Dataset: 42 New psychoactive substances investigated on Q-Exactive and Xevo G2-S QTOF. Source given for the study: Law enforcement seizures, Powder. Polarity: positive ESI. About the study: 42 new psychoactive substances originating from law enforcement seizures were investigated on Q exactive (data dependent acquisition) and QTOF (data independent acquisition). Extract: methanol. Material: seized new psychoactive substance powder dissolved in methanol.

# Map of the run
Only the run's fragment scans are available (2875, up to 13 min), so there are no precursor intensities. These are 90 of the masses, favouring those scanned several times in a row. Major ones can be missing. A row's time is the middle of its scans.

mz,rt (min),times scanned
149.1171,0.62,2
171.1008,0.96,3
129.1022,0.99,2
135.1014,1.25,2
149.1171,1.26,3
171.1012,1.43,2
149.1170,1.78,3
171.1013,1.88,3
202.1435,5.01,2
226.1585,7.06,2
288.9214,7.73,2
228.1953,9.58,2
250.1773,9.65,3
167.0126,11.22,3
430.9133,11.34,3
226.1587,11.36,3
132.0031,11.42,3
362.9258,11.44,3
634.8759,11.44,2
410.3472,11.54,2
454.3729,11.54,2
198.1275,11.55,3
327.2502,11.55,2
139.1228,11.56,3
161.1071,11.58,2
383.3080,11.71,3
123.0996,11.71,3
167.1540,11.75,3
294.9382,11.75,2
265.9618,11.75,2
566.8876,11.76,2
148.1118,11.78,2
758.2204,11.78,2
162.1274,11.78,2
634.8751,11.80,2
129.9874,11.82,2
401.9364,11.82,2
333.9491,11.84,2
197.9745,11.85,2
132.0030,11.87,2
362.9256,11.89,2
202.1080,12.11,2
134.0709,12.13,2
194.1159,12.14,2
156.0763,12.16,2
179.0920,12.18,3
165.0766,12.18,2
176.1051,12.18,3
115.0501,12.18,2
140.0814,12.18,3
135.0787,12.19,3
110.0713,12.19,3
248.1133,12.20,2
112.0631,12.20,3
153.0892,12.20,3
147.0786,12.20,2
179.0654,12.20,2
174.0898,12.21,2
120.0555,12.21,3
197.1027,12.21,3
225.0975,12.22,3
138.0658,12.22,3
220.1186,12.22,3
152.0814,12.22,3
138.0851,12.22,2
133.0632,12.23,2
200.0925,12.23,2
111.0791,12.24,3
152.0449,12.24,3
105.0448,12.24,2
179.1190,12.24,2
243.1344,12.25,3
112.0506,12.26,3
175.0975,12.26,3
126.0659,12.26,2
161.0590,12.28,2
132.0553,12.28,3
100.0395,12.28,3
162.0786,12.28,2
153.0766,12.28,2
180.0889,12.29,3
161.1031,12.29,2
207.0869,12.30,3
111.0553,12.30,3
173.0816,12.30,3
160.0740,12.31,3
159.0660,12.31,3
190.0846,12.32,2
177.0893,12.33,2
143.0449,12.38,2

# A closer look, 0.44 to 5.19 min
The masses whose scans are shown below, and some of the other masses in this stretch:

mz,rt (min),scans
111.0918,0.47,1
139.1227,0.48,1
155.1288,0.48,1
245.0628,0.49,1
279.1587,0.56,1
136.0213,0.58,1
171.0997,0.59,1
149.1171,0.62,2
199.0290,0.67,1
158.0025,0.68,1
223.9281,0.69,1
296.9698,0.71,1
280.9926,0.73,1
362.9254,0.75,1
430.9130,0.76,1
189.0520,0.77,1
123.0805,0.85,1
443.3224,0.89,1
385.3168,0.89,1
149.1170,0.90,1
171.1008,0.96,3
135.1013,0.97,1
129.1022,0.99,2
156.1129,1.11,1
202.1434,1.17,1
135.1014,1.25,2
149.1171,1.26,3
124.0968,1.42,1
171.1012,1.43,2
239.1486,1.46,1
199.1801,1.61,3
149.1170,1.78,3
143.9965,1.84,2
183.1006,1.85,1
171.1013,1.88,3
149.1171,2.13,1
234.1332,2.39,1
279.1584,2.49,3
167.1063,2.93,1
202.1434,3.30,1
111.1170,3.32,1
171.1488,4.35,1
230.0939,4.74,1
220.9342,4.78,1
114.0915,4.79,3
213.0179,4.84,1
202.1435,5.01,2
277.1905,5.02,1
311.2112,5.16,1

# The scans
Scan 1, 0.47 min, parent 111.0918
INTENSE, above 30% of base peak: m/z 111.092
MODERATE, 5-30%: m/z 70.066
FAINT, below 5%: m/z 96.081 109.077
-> The ion is C6H11N2+.
Annotated peaks: 111.092: precursor; 70.066: C4H8N+

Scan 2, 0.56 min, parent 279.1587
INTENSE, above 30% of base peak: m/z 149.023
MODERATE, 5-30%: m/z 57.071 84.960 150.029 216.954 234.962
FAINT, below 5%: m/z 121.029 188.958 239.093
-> Likely formula C16H22O4 ([M+H]+, ion C16H23O4+). Class: Benzene and substituted derivatives.
Annotated peaks: 149.023: C8H5O3+; 57.071: C4H9+

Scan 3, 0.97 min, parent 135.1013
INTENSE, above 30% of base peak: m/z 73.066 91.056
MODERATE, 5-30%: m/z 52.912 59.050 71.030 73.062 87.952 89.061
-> Likely formula C6H14O3 ([M+H]+, ion C6H15O3+).
Annotated peaks: 89.061: C4H9O2+; 73.066: C4H9O+; 59.050: C3H7O+

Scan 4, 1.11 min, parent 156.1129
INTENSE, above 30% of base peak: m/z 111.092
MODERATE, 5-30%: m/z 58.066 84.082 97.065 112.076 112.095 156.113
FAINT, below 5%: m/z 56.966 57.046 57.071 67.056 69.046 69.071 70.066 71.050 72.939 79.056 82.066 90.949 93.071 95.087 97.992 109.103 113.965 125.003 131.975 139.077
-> Likely formula C7H13N3O ([M+H]+, ion C7H14N3O+). Class: Carboxylic acids and derivatives.
Annotated peaks: 156.113: precursor; 112.076: C6H10NO+; 111.092: C6H11N2+; 97.065: C6H9O+; 84.082: C5H10N+; 58.066: C3H8N+

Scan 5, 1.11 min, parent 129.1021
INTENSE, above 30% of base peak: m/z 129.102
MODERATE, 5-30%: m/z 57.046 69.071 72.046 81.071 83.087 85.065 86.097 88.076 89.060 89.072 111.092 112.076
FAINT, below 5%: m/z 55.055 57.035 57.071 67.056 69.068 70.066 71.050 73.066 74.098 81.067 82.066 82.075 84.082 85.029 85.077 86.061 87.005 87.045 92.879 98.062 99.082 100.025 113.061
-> The ion is C6H13N2O+.
Annotated peaks: 129.102: precursor; 112.076: C6H10NO+; 111.092: C6H11N2+; 98.062: C5H8NO+; 89.072: C3H9N2O+; 88.076: C4H10NO+; 86.097: C5H12N+; 86.061: C4H8NO+; 85.077: C4H9N2+; 85.065: C5H9O+; 84.082: C5H10N+; 82.066: C5H8N+; 74.098: C4H12N+; 73.066: C4H9O+; 72.046: C3H6NO+; 71.050: C4H7O+; 70.066: C4H8N+; 69.071: C5H9+; 67.056: C5H7+; 57.071: C4H9+; 57.046: C2H5N2+; 57.035: C3H5O+; 55.055: C4H7+

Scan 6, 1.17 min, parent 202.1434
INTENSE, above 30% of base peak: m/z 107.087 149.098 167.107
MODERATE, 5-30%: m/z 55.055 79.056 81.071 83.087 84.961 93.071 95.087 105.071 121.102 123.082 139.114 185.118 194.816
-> Likely formula C10H16O3 ([M+NH4]+, ion C10H20NO3+). Class: Lactones.
Annotated peaks: 185.118: C10H17O3+; 167.107: C10H15O2+; 149.098: C10H13O+; 123.082: C8H11O+; 121.102: C9H13+; 107.087: C8H11+; 105.071: C8H9+; 95.087: C7H11+; 93.071: C7H9+; 83.087: C6H11+; 81.071: C6H9+; 79.056: C6H7+; 55.055: C4H7+
Possible structures for C10H16O3 [M+NH4]+ (probability): CC(=O)CCCCC1CCC(=O)O1 (in silico) 0.17; CC(=O)CCC1CC(=O)OC1(C)C 0.03; 6,6-dimethyl-5-(2-oxopropyl)oxan-2-one, CC(=O)CC1CCC(=O)OC1(C)C 0.03; something else 0.77

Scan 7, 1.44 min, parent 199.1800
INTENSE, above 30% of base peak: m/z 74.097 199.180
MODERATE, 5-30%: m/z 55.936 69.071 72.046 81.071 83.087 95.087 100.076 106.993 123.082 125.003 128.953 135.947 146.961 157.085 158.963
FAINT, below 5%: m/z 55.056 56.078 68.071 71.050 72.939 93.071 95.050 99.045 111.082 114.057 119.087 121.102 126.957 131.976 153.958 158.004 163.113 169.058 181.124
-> Likely formula C11H22N2O ([M+H]+, ion C11H23N2O+). Class: Organic carbonic acids and derivatives.
Annotated peaks: 199.180: precursor; 111.082: C7H11O+; 100.076: C5H10NO+; 95.087: C7H11+; 83.087: C6H11+; 81.071: C6H9+; 74.097: C4H12N+; 72.046: C3H6NO+; 71.050: C4H7O+; 69.071: C5H9+
Possible structures for C11H22N2O [M+H]+ (probability): 3-cyclohexyl-1,1-diethylurea, CCN(CC)C(=O)NC1CCCCC1 0.45; something else 0.55

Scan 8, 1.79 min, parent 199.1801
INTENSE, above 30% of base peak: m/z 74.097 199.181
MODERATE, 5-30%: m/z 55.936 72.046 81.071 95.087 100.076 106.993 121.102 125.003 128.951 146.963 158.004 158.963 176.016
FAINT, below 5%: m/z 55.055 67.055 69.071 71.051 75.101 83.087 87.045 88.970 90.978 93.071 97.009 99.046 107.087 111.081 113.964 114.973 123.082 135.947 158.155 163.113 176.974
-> Likely formula C11H22N2O ([M+H]+, ion C11H23N2O+). Class: Organic carbonic acids and derivatives.
Annotated peaks: 199.181: precursor; 121.102: C9H13+; 100.076: C5H10NO+; 95.087: C7H11+; 83.087: C6H11+; 81.071: C6H9+; 74.097: C4H12N+; 72.046: C3H6NO+; 69.071: C5H9+
Possible structures for C11H22N2O [M+H]+ (probability): 3-cyclohexyl-1,1-diethylurea, CCN(CC)C(=O)NC1CCCCC1 0.36; something else 0.64

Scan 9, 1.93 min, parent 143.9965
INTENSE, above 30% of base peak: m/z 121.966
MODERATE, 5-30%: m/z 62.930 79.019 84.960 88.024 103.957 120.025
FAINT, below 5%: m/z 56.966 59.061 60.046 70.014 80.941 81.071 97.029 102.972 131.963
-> Likely inorganic or metal-containing ion. This scan alone may not settle the call.

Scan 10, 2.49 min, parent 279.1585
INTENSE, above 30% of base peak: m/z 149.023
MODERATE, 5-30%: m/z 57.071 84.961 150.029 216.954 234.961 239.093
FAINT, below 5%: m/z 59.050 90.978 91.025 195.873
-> Likely formula C16H22O4 ([M+H]+, ion C16H23O4+). Class: Benzene and substituted derivatives.
Annotated peaks: 149.023: C8H5O3+; 57.071: C4H9+

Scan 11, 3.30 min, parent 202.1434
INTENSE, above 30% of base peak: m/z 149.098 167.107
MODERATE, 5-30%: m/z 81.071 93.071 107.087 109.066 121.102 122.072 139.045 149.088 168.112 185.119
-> Likely formula C10H16O3 ([M+NH4]+, ion C10H20NO3+). Class: Lactones.
Annotated peaks: 185.119: C10H17O3+; 167.107: C10H15O2+; 149.098: C10H13O+; 121.102: C9H13+; 109.066: C7H9O+; 107.087: C8H11+; 93.071: C7H9+; 81.071: C6H9+
Possible structures for C10H16O3 [M+NH4]+ (probability): CC(=O)CCCCC1CCC(=O)O1 (in silico) 0.17; CC(=O)CCC1CC(=O)OC1(C)C 0.03; 6,6-dimethyl-5-(2-oxopropyl)oxan-2-one, CC(=O)CC1CCC(=O)OC1(C)C 0.03; something else 0.77

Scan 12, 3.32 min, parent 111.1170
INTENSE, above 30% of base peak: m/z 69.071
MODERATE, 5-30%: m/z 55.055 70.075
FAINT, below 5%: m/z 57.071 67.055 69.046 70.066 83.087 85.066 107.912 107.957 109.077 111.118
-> The ion is C8H15+.
Annotated peaks: 111.118: precursor; 83.087: C6H11+; 69.071: C5H9+; 55.055: C4H7+

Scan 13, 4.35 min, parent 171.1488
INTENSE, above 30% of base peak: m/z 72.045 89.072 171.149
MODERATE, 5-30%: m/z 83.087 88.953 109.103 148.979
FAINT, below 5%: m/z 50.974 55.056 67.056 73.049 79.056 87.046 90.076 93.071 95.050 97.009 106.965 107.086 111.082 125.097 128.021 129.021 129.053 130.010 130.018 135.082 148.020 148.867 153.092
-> Likely formula C9H18N2O ([M+H]+, ion C9H19N2O+).
Annotated peaks: 171.149: precursor; 109.103: C8H13+; 89.072: C3H9N2O+; 83.087: C6H11+; 72.045: C3H6NO+
Possible structures for C9H18N2O [M+H]+ (probability): 3-Cyclohexyl-1,1-dimethylurea, CN(C)C(=O)NC1CCCCC1 0.49; something else 0.51

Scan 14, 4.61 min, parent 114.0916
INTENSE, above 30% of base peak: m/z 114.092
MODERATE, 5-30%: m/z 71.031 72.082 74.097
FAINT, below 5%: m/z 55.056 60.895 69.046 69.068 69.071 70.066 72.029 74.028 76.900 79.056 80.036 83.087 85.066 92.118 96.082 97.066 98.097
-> Likely formula C6H11NO ([M+H]+, ion C6H12NO+).
Annotated peaks: 114.092: precursor; 97.066: C6H9O+; 96.082: C6H10N+; 85.066: C5H9O+; 79.056: C6H7+; 72.082: C4H10N+; 70.066: C4H8N+; 69.071: C5H9+; 55.056: C4H7+
Possible structures for C6H11NO [M+H]+ (probability): Caprolactam, OC1=NCCCCC1 0.39; azepan-4-one, O=C1CCCNCC1 0.03; 2-Acetylpyrrolidine, CC(=O)C1CCCN1 0.03; something else 0.55

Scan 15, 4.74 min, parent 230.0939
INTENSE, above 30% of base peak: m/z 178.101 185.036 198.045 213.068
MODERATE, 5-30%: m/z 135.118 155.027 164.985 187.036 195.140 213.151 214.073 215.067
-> Neutral losses: NH3 to 213.068, C2H7N to 185.036. Tentative formulas, best first: C11H17ClNO2+, score 0.57. If right, neutral C11H16ClNO2, [M+H]+. Assuming C11H17ClNO2+: assigned ions: 213.068 C11H14ClO2+, 185.036 C9H10ClO2+, 155.027 C8H8ClO+, 135.118 C10H15+.

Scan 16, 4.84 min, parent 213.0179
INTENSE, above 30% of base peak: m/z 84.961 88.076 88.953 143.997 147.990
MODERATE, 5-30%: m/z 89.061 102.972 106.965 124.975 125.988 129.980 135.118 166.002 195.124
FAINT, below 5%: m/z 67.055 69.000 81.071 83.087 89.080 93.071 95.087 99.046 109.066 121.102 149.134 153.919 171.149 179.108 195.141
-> Small ions: 89.061 C4H9O2+.

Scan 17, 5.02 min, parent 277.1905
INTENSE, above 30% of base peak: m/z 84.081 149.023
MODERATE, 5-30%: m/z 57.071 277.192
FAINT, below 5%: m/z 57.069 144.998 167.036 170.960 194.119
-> Small ions: 84.081 C5H10N+, 57.071 C4H9+. Possible markers: 84.081 (lysine or pipecolate immonium).

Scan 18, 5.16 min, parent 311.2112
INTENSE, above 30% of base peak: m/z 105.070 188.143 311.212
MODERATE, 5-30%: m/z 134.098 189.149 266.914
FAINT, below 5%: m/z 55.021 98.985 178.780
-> The ion is C20H27N2O+. Class: Piperidines.
Annotated peaks: 311.212: precursor; 188.143: C13H18N+; 134.098: C9H12N+; 105.070: C8H9+

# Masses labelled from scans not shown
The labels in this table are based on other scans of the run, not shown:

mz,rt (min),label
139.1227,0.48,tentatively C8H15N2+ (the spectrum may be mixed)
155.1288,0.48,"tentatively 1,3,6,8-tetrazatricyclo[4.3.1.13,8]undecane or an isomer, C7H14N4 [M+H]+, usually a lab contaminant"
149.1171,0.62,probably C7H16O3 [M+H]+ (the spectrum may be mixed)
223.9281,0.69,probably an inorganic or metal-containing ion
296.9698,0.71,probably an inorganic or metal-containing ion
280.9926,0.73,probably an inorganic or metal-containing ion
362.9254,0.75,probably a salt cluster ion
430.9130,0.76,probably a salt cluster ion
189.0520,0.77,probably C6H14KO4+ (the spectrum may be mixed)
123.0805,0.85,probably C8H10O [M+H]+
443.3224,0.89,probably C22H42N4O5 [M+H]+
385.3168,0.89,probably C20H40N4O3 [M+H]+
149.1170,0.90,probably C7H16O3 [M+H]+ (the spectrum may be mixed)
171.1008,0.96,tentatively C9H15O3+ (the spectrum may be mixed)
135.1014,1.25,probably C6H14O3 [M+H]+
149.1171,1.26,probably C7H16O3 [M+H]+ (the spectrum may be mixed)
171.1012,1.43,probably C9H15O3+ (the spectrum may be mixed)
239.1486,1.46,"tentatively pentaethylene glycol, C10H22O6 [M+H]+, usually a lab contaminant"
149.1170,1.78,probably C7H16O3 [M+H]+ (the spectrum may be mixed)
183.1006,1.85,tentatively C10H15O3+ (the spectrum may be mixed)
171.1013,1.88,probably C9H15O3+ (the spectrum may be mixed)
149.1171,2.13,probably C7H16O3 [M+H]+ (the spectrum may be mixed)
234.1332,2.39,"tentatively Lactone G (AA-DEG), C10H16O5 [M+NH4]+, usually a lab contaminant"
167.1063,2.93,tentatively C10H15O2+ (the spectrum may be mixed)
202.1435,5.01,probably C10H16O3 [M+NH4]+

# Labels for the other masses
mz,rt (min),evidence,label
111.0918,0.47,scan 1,C6H11N2+
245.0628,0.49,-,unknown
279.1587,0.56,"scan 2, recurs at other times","probably C16H22O4 [M+H]+ (perhaps background, or a peak's tail)"
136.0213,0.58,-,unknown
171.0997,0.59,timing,probably [M+Na]+ of the molecule that gives 149.1171 (C7H16O3)
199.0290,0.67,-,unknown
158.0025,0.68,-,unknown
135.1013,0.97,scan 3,probably C6H14O3 [M+H]+
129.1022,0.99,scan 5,C6H13N2O+
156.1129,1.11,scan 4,probably C7H13N3O [M+H]+
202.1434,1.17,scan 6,probably C10H16O3 [M+NH4]+
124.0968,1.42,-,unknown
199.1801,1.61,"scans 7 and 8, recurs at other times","probably C11H22N2O [M+H]+ (perhaps background, or a peak's tail)"
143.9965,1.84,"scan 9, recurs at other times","probably an inorganic or metal-containing ion (perhaps background, or a peak's tail)"
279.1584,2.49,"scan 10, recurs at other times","probably C16H22O4 [M+H]+ (perhaps background, or a peak's tail)"
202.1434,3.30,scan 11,probably C10H16O3 [M+NH4]+
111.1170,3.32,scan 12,C8H15+
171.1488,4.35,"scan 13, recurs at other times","probably C9H18N2O [M+H]+ (perhaps background, or a peak's tail)"
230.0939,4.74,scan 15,unknown
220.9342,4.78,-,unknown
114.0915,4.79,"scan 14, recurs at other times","probably C6H11NO [M+H]+ (perhaps background, or a peak's tail)"
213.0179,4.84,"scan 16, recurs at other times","unknown (perhaps background, or a peak's tail)"
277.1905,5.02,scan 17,unknown
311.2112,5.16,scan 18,C20H27N2O+

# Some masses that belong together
- At 0.62 min, 2 masses probably come from one molecule, C7H16O3: 149.1171 [M+H]+ and 171.0997 [M+Na]+.